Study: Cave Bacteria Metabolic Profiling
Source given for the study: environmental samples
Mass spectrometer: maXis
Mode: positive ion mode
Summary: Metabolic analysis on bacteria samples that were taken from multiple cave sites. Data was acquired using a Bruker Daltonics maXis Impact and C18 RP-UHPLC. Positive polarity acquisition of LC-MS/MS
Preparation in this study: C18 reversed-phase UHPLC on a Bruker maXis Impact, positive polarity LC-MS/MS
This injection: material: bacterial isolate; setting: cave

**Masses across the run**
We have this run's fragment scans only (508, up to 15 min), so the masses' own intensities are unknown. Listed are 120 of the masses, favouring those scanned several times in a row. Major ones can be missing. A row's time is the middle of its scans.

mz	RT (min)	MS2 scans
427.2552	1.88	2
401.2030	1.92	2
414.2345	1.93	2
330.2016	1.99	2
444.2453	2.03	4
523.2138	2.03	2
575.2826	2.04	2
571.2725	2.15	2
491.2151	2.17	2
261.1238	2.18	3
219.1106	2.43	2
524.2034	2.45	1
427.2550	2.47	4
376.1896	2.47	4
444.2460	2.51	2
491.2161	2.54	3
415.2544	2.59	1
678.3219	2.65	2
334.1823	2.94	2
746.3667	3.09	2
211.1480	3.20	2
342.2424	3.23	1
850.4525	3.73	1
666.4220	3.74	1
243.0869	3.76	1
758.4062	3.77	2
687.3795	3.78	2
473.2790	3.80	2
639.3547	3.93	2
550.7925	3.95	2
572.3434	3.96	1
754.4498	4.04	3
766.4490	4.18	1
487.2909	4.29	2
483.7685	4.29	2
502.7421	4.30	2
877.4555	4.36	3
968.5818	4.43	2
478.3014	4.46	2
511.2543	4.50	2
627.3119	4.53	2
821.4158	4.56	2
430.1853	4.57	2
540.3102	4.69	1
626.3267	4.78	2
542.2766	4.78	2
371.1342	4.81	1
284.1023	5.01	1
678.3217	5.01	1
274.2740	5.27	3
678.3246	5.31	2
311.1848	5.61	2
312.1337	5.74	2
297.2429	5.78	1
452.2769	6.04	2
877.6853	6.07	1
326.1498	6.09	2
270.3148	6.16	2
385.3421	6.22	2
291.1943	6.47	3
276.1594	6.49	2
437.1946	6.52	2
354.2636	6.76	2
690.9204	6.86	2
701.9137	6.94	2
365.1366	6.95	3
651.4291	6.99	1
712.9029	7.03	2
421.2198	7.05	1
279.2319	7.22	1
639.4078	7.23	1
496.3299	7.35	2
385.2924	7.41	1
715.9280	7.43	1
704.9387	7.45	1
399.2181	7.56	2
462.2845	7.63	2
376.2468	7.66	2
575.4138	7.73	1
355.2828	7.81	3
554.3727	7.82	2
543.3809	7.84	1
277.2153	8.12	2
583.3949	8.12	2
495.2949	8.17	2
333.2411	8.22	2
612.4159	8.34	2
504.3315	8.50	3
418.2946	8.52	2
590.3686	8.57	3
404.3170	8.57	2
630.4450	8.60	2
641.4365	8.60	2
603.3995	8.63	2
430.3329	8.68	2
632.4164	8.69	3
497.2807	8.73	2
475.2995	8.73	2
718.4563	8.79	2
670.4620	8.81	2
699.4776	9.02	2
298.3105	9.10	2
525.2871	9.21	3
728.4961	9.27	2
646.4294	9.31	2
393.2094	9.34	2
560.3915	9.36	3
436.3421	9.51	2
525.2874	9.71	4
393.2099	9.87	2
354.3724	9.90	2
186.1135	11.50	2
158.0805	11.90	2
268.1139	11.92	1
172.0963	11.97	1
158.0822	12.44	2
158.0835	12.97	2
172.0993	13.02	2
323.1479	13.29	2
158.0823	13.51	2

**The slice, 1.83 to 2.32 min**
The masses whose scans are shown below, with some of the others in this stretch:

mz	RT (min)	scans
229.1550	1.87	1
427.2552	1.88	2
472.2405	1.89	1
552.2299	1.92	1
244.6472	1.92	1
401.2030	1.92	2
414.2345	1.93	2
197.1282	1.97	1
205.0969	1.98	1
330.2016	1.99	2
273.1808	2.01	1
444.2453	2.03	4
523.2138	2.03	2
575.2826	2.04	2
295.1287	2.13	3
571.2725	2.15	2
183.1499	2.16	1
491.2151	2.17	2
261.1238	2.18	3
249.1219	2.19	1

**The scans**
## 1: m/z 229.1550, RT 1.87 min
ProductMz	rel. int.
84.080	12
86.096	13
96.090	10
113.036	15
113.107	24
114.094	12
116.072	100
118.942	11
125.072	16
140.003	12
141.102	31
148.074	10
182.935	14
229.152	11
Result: Likely formula C11H20N2O3 ([M+H]+, ion C11H21N2O3+). This scan alone may not settle the call. Confidence 0.90.
Assigned peaks:
141.102 = C7H13N2O+
125.072 = C6H9N2O+
116.072 = C5H10NO2+
113.107 = C6H13N2+
113.036 = C4H5N2O2+
86.096 = C5H12N+
84.080 = C5H10N+

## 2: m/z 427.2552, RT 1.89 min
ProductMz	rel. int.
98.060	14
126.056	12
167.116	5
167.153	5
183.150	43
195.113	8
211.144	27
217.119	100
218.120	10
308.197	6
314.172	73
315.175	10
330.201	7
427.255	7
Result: Likely formula C20H34N4O6 ([M+H]+, ion C20H35N4O6+). Confidence 0.96. Likely class: Polypeptides.
Assigned peaks:
427.255 = precursor
330.201 = C15H28N3O5+
308.197 = C16H26N3O3+
217.119 = C9H17N2O4+
211.144 = C11H19N2O2+
195.113 = C10H15N2O2+
183.150 = C10H19N2O+
167.153 = C10H19N2+
167.116 = C4H15N4O3+
126.056 = C6H8NO2+
98.060 = C5H8NO+
Candidates for C20H34N4O6 [M+H]+, with the chance of each:
CC(C)CC(N)C(=O)N1CCCC1C(=O)N1CCCC1C(=O)NC(C(=O)O)C(C)O (in silico) 0.12
CCC(C)C(N)C(=O)N1CCCC1C(=O)N1CCCC1C(=O)NC(C(=O)O)C(C)O (in silico) 0.08
other 0.80

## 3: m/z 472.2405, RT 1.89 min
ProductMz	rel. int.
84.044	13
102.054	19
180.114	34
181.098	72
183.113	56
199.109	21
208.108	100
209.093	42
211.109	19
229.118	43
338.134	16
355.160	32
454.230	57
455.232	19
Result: Ion formula probably C20H34N5O8+. Confidence 0.72.
Assigned peaks:
454.230 = C20H32N5O7+
355.160 = C15H23N4O6+
229.118 = C10H17N2O4+
211.109 = C10H15N2O3+
209.093 = C10H13N2O3+
208.108 = C10H14N3O2+
199.109 = C9H15N2O3+
183.113 = C9H15N2O2+
181.098 = C9H13N2O2+
180.114 = C9H14N3O+
102.054 = C4H8NO2+
84.044 = C4H6NO+
Candidates for C20H33N5O8 [M+H]+, with the chance of each:
CC(C)C(NC(=O)C(CCC(=O)O)NC(=O)C1CCCN1C(=O)C(N)CCC(N)=O)C(=O)O (in silico) 0.13
CC(C)C(NC(=O)C(CCC(=O)O)NC(=O)C(CCC(N)=O)NC(=O)C1CCCN1)C(=O)O (in silico) 0.03
other 0.84

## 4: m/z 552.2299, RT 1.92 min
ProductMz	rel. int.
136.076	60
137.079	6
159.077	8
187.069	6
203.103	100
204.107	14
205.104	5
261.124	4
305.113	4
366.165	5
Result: Tentatively CC(NC(=O)C(N)CC(=O)O)C(=O)NC(Cc1ccc(O)cc1)C(=O)N1CCCC1C(=O)NC(CO)C(=O)O or a related isomer (C24H33N5O10, [M+H]+). Confidence 0.53. Likely class: Polypeptides.
Assigned peaks:
305.113 = C15H17N2O5+
261.124 = C14H17N2O3+
203.103 = C8H15N2O4+
159.077 = C6H11N2O3+
136.076 = C8H10NO+

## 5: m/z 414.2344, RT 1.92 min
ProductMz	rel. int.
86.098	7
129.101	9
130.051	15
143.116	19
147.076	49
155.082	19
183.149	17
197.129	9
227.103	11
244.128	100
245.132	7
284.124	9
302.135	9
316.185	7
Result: Likely formula C18H31N5O6 ([M+H]+, ion C18H32N5O6+). Confidence 0.93. Likely class: Polypeptides. This scan alone may not settle the call.
Assigned peaks:
316.185 = C14H26N3O5+
302.135 = C12H20N3O6+
284.124 = C12H18N3O5+
244.128 = C10H18N3O4+
227.103 = C10H15N2O4+
197.129 = C10H17N2O2+
183.149 = C10H19N2O+
155.082 = C7H11N2O2+
147.076 = C5H11N2O3+
130.051 = C5H8NO3+
129.101 = C6H13N2O+
86.098 = C5H12N+
Candidates for C18H31N5O6 [M+H]+, with the chance of each:
CC(C)CC(NC(=O)C(C)N)C(=O)NC(CC(N)=O)C(=O)N1CCCC1C(=O)O (in silico) 0.07
CCC(C)C(NC(=O)C(C)N)C(=O)NC(CC(N)=O)C(=O)N1CCCC1C(=O)O (in silico) 0.04
other 0.89

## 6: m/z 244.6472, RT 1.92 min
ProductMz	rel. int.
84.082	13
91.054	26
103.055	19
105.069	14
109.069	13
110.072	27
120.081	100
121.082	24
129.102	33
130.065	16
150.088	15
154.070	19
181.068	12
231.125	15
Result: Formula: undetermined. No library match.

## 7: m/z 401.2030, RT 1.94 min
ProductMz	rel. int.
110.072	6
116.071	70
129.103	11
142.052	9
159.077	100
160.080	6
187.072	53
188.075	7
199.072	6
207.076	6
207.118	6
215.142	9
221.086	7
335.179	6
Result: Likely formula C17H28N4O7 ([M+H]+, ion C17H29N4O7+). Confidence 0.94.
Assigned peaks:
335.179 = C14H27N2O7+
221.086 = C6H13N4O5+
215.142 = C15H19O+
207.076 = C10H11N2O3+
199.072 = C8H11N2O4+
187.072 = C7H11N2O4+
159.077 = C6H11N2O3+
142.052 = C6H8NO3+
129.103 = C6H13N2O+
116.071 = C5H10NO2+
110.072 = C5H8N3+

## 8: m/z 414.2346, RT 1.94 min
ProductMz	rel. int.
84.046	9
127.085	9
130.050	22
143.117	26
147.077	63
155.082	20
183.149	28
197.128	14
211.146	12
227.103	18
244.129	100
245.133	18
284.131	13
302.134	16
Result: Likely formula C18H31N5O6 ([M+H]+, ion C18H32N5O6+). Confidence 0.93. Likely class: Polypeptides. This scan alone may not settle the call.
Assigned peaks:
302.134 = C12H20N3O6+
244.129 = C10H18N3O4+
227.103 = C10H15N2O4+
197.128 = C10H17N2O2+
183.149 = C10H19N2O+
155.082 = C7H11N2O2+
147.077 = C5H11N2O3+
143.117 = C7H15N2O+
130.050 = C5H8NO3+
84.046 = C4H6NO+
Candidates for C18H31N5O6 [M+H]+, with the chance of each:
CC(C)CC(NC(=O)C(C)N)C(=O)NC(CC(N)=O)C(=O)N1CCCC1C(=O)O (in silico) 0.07
CCC(C)C(NC(=O)C(C)N)C(=O)NC(CC(N)=O)C(=O)N1CCCC1C(=O)O (in silico) 0.04
other 0.89

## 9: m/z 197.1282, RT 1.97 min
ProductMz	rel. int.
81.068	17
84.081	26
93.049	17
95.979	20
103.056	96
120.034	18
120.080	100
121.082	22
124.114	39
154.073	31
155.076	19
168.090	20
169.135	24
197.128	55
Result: Ion formula probably C10H17N2O2+. This scan alone may not settle the call. Confidence 0.82.
Assigned peaks:
197.128 = precursor
169.135 = C9H17N2O+
124.114 = C8H14N+
120.080 = C8H10N+
103.056 = C8H7+
84.081 = C5H10N+
81.068 = C6H9+

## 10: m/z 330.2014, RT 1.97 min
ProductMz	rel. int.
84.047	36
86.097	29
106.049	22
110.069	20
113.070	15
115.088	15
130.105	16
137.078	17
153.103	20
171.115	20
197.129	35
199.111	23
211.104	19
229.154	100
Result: Likely formula C15H27N3O5 ([M+H]+, ion C15H28N3O5+). This scan alone may not settle the call. Confidence 0.82.
Assigned peaks:
229.154 = C11H21N2O3+
199.111 = C14H15O+
197.129 = C10H17N2O2+
153.103 = C8H13N2O+
115.088 = C5H11N2O+
113.070 = C5H9N2O+
106.049 = C3H8NO3+
86.097 = C5H12N+

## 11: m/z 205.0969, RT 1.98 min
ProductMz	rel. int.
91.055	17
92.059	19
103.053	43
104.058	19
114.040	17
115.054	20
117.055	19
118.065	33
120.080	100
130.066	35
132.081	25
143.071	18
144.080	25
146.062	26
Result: Likely formula C11H12N2O2 ([M+H]+, ion C11H13N2O2+). This scan alone may not settle the call. Confidence 0.80.
Assigned peaks:
146.062 = C9H8NO+
144.080 = C10H10N+
132.081 = C9H10N+
130.066 = C9H8N+
120.080 = C8H10N+
118.065 = C8H8N+
115.054 = C9H7+
103.053 = C8H7+
91.055 = C7H7+
Candidates for C11H12N2O2 [M+H]+, with the chance of each:
Tryptophan, NC(Cc1c[nH]c2ccccc12)C(=O)O 0.41
O=C1CNC(=O)C(Cc2ccccc2)N1 0.05
3-[(1S)-1-amino-2-phenylethyl]-2H-1,2-oxazol-5-one, NC(Cc1ccccc1)c1cc(=O)o[nH]1 0.04
other 0.50

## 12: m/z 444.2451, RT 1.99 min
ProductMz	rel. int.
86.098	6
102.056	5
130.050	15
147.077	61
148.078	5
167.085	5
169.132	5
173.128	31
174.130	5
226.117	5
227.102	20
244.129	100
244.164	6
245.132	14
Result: Likely formula C19H33N5O7 ([M+H]+, ion C19H34N5O7+). Confidence 0.97.
Assigned peaks:
244.164 = C11H22N3O3+
244.129 = C10H18N3O4+
227.102 = C10H15N2O4+
173.128 = C8H17N2O2+
167.085 = C13H11+
147.077 = C5H11N2O3+
130.050 = C5H8NO3+
102.056 = C4H8NO2+
86.098 = C5H12N+
Candidates for C19H33N5O7 [M+H]+, with the chance of each:
CCC(C)C(NC(=O)C(N)CO)C(=O)N1CCCC1C(=O)NC(CCC(N)=O)C(=O)O (in silico) 0.13
CC(C)CC(NC(=O)C(N)CO)C(=O)N1CCCC1C(=O)NC(CCC(N)=O)C(=O)O (in silico) 0.06
other 0.81

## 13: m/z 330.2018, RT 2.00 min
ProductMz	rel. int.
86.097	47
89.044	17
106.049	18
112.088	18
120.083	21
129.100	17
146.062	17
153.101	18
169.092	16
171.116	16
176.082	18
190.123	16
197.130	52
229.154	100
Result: Likely formula C15H27N3O5 ([M+H]+, ion C15H28N3O5+). This scan alone may not settle the call. Confidence 0.84.
Assigned peaks:
229.154 = C11H21N2O3+
197.130 = C10H17N2O2+
190.123 = C12H16NO+
176.082 = C9H10N3O+
171.116 = C13H15+
153.101 = C8H13N2O+
146.062 = C9H8NO+
120.083 = C8H10N+
112.088 = C5H10N3+
106.049 = C3H8NO3+
86.097 = C5H12N+

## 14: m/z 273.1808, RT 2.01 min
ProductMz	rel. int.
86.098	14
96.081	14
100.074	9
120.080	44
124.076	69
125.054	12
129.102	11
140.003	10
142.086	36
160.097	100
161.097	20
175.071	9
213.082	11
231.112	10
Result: Ion formula probably C13H25N2O4+. Confidence 0.50.
Assigned peaks:
175.071 = C6H11N2O4+
161.097 = C11H13O+
160.097 = C7H14NO3+
142.086 = C7H12NO2+
129.102 = C6H13N2O+
125.054 = C2H9N2O4+
124.076 = C7H10NO+
120.080 = C8H10N+
100.074 = C5H10NO+
96.081 = C6H10N+
86.098 = C5H12N+

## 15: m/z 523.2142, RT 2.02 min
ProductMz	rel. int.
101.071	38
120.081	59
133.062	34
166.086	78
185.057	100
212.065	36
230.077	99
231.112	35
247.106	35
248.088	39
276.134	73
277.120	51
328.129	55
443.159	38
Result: By mass alone: 101.071 C4H9N2O+. Ranked ion formulas (unconfirmed): C21H35N2O13+ 0.16. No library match.

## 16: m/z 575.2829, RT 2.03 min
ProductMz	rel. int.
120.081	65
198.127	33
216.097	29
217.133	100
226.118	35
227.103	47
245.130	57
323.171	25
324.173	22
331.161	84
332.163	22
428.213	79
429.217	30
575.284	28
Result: Ion formula probably C27H39N6O8+. Confidence 0.59.
Assigned peaks:
575.284 = precursor
245.130 = C14H17N2O2+
226.118 = C10H16N3O3+
217.133 = C13H17N2O+
216.097 = C8H14N3O4+
198.127 = C14H16N+
120.081 = C8H10N+
Candidates for C27H38N6O8 [M+H]+, with the chance of each:
NC(=O)CCC(NC(=O)C1CCCN1C(=O)C1CCCN1C(=O)C(N)Cc1ccccc1)C(=O)NC(CO)C(=O)O 0.12
other 0.88

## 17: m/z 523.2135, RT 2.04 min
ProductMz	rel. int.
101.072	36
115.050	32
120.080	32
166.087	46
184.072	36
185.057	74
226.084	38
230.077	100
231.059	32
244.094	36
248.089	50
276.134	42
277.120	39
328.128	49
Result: By mass alone: 101.072 C4H9N2O+. Ranked ion formulas (unconfirmed): C21H35N2O13+ 0.14. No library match.

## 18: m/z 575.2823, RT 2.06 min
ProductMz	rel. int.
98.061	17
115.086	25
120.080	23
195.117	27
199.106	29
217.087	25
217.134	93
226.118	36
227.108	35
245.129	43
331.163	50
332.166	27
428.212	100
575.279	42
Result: [M+H]+ of C27H38N6O8; probably NC(=O)CCC(NC(=O)C1CCCN1C(=O)C1CCCN1C(=O)C(N)Cc1ccccc1)C(=O)NC(CO)C(=O)O or a near isomer. Confidence 0.72. Likely class: Polypeptides.
Assigned peaks:
575.279 = precursor
332.166 = C22H22NO2+
245.129 = C14H17N2O2+
226.118 = C10H16N3O3+
217.134 = C13H17N2O+
195.117 = C15H15+
120.080 = C8H10N+
115.086 = C5H11N2O+
98.061 = C5H8NO+

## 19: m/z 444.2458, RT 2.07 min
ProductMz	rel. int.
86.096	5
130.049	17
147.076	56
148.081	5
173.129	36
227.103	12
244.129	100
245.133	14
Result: Likely formula C19H33N5O7 ([M+H]+, ion C19H34N5O7+). Confidence 0.99.
Assigned peaks:
244.129 = C10H18N3O4+
227.103 = C10H15N2O4+
173.129 = C8H17N2O2+
147.076 = C5H11N2O3+
130.049 = C5H8NO3+
86.096 = C5H12N+
Candidates for C19H33N5O7 [M+H]+, with the chance of each:
CCC(C)C(NC(=O)C(N)CO)C(=O)N1CCCC1C(=O)NC(CCC(N)=O)C(=O)O (in silico) 0.13
CC(C)CC(NC(=O)C(N)CO)C(=O)N1CCCC1C(=O)NC(CCC(N)=O)C(=O)O (in silico) 0.06
other 0.81

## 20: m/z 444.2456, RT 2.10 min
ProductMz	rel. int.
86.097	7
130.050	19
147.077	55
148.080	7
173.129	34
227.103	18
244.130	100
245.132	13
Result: Likely formula C19H33N5O7 ([M+H]+, ion C19H34N5O7+). Confidence 0.99.
Assigned peaks:
244.130 = C10H18N3O4+
227.103 = C10H15N2O4+
173.129 = C8H17N2O2+
147.077 = C5H11N2O3+
130.050 = C5H8NO3+
86.097 = C5H12N+
Candidates for C19H33N5O7 [M+H]+, with the chance of each:
CCC(C)C(NC(=O)C(N)CO)C(=O)N1CCCC1C(=O)NC(CCC(N)=O)C(=O)O (in silico) 0.13
CC(C)CC(NC(=O)C(N)CO)C(=O)N1CCCC1C(=O)NC(CCC(N)=O)C(=O)O (in silico) 0.06
other 0.81

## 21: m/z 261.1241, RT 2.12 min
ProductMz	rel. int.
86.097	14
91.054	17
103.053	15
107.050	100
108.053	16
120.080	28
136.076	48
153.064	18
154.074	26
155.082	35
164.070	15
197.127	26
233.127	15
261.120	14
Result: cyclo(tyrosyl-prolyl), O=C1NC(Cc2ccc(O)cc2)C(=O)N2CCCC12 or a close isomer (C14H16N2O3, [M+H]+). Confidence 0.93. Likely class: Carboxylic acids and derivatives.
Assigned peaks:
261.120 = precursor
233.127 = C13H17N2O2+
164.070 = C9H10NO2+
155.082 = C7H11N2O2+
136.076 = C8H10NO+
120.080 = C8H10N+
107.050 = C7H7O+
103.053 = C8H7+
91.054 = C7H7+
86.097 = C5H12N+

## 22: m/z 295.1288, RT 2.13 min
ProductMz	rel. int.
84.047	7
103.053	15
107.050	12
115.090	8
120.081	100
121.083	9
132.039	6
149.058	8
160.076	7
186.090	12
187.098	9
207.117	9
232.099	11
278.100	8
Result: Likely formula C14H18N2O5 ([M+H]+, ion C14H19N2O5+). Confidence 0.98. Likely class: Carboxylic acids and derivatives.
Assigned peaks:
278.100 = C14H16NO5+
232.099 = C13H14NO3+
187.098 = C9H15O4+
186.090 = C12H12NO+
160.076 = C10H10NO+
149.058 = C4H9N2O4+
120.081 = C8H10N+
107.050 = C7H7O+
103.053 = C8H7+
Candidates for C14H18N2O5 [M+H]+, with the chance of each:
Glutamylphenylalanine, NC(CCC(=O)NC(Cc1ccccc1)C(=O)O)C(=O)O 0.35
other 0.65

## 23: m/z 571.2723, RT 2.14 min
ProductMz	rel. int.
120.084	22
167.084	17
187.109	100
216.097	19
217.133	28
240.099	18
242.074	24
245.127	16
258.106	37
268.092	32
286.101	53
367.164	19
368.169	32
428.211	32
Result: Likely formula C24H38N6O10 ([M+H]+, ion C24H39N6O10+). This scan alone may not settle the call. Confidence 0.73.
Assigned peaks:
217.133 = C13H17N2O+
216.097 = C8H14N3O4+
187.109 = C8H15N2O3+
167.084 = C13H11+

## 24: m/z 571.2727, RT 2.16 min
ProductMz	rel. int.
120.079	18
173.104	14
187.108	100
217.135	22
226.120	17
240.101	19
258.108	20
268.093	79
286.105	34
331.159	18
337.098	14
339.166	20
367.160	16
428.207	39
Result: Likely formula C24H38N6O10 ([M+H]+, ion C24H39N6O10+). This scan alone may not settle the call. Confidence 0.74.
Assigned peaks:
337.098 = C10H17N4O9+
268.093 = C11H14N3O5+
258.108 = C10H16N3O5+
217.135 = C13H17N2O+
187.108 = C8H15N2O3+
173.104 = C6H13N4O2+

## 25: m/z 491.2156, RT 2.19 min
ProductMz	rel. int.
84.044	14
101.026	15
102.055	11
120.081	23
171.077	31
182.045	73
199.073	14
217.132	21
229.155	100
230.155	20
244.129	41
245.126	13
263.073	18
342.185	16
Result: Likely formula C20H34N4O8S ([M+H]+, ion C20H35N4O8S+). Confidence 0.92. Likely class: Polypeptides.
Assigned peaks:
244.129 = C10H18N3O4+
229.155 = C11H21N2O3+
182.045 = C8H8NO4+
171.077 = C7H11N2O3+
120.081 = C8H10N+
102.055 = C4H8NO2+
84.044 = C4H6NO+

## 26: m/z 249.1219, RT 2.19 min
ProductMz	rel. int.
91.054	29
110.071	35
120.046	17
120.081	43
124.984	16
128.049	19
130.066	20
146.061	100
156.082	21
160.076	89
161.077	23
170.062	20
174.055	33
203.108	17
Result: Mass differences fit C5H7NO3 to 120.081. Ranked ion formulas (unconfirmed): C13H17N2O3+ 0.30. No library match.

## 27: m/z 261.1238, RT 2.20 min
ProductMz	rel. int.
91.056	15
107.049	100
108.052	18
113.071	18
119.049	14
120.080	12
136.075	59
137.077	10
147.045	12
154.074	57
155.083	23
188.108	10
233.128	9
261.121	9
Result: [M+H]+ of C14H16N2O3. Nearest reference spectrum cyclo(tyrosyl-prolyl), O=C1NC(Cc2ccc(O)cc2)C(=O)N2CCCC12; the fit is partial, so an isomer is as likely. (Carboxylic acids and derivatives).
Assigned peaks:
261.121 = precursor
233.128 = C13H17N2O2+
188.108 = C12H14NO+
155.083 = C7H11N2O2+
147.045 = C9H7O2+
136.075 = C8H10NO+
119.049 = C8H7O+
113.071 = C5H9N2O+
107.049 = C7H7O+

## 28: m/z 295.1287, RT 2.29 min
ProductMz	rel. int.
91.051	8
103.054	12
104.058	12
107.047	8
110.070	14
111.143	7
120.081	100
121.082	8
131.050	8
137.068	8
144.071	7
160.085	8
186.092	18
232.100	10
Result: Likely formula C14H18N2O5 ([M+H]+, ion C14H19N2O5+). Confidence 0.86. Likely class: Carboxylic acids and derivatives.
Assigned peaks:
186.092 = C12H12NO+
131.050 = C9H7O+
120.081 = C8H10N+
107.047 = C2H7N2O3+
103.054 = C8H7+
91.051 = C2H7N2O2+
Candidates for C14H18N2O5 [M+H]+, with the chance of each:
Glutamylphenylalanine, NC(CCC(=O)NC(Cc1ccccc1)C(=O)O)C(=O)O 0.26
other 0.74

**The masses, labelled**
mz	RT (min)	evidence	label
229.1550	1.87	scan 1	probably C11H20N2O3 [M+H]+
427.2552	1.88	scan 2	probably C20H34N4O6 [M+H]+
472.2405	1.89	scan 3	tentatively C20H34N5O8+
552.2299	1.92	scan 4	tentatively CC(NC(=O)C(N)CC(=O)O)C(=O)NC(Cc1ccc(O)cc1)C(=O)N1CCCC1C(=O)NC(CO)C(=O)O or an isomer, C24H33N5O10 [M+H]+
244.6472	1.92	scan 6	unknown
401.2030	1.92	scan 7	probably C17H28N4O7 [M+H]+
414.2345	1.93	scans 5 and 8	probably C18H31N5O6 [M+H]+
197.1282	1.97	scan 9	tentatively C10H17N2O2+
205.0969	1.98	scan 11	probably C11H12N2O2 [M+H]+
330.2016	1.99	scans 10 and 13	probably C15H27N3O5 [M+H]+
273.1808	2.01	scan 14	tentatively C13H25N2O4+
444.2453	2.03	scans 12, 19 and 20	probably C19H33N5O7 [M+H]+
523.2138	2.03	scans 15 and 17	unknown
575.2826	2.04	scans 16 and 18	likely NC(=O)CCC(NC(=O)C1CCCN1C(=O)C1CCCN1C(=O)C(N)Cc1ccccc1)C(=O)NC(CO)C(=O)O or an isomer, C27H38N6O8 [M+H]+
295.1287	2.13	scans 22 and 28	probably C14H18N2O5 [M+H]+
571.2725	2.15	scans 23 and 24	probably C24H38N6O10 [M+H]+
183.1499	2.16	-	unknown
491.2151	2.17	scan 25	probably C20H34N4O8S [M+H]+
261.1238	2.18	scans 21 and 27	cyclo(tyrosyl-prolyl) or an isomer, C14H16N2O3 [M+H]+
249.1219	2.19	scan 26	unknown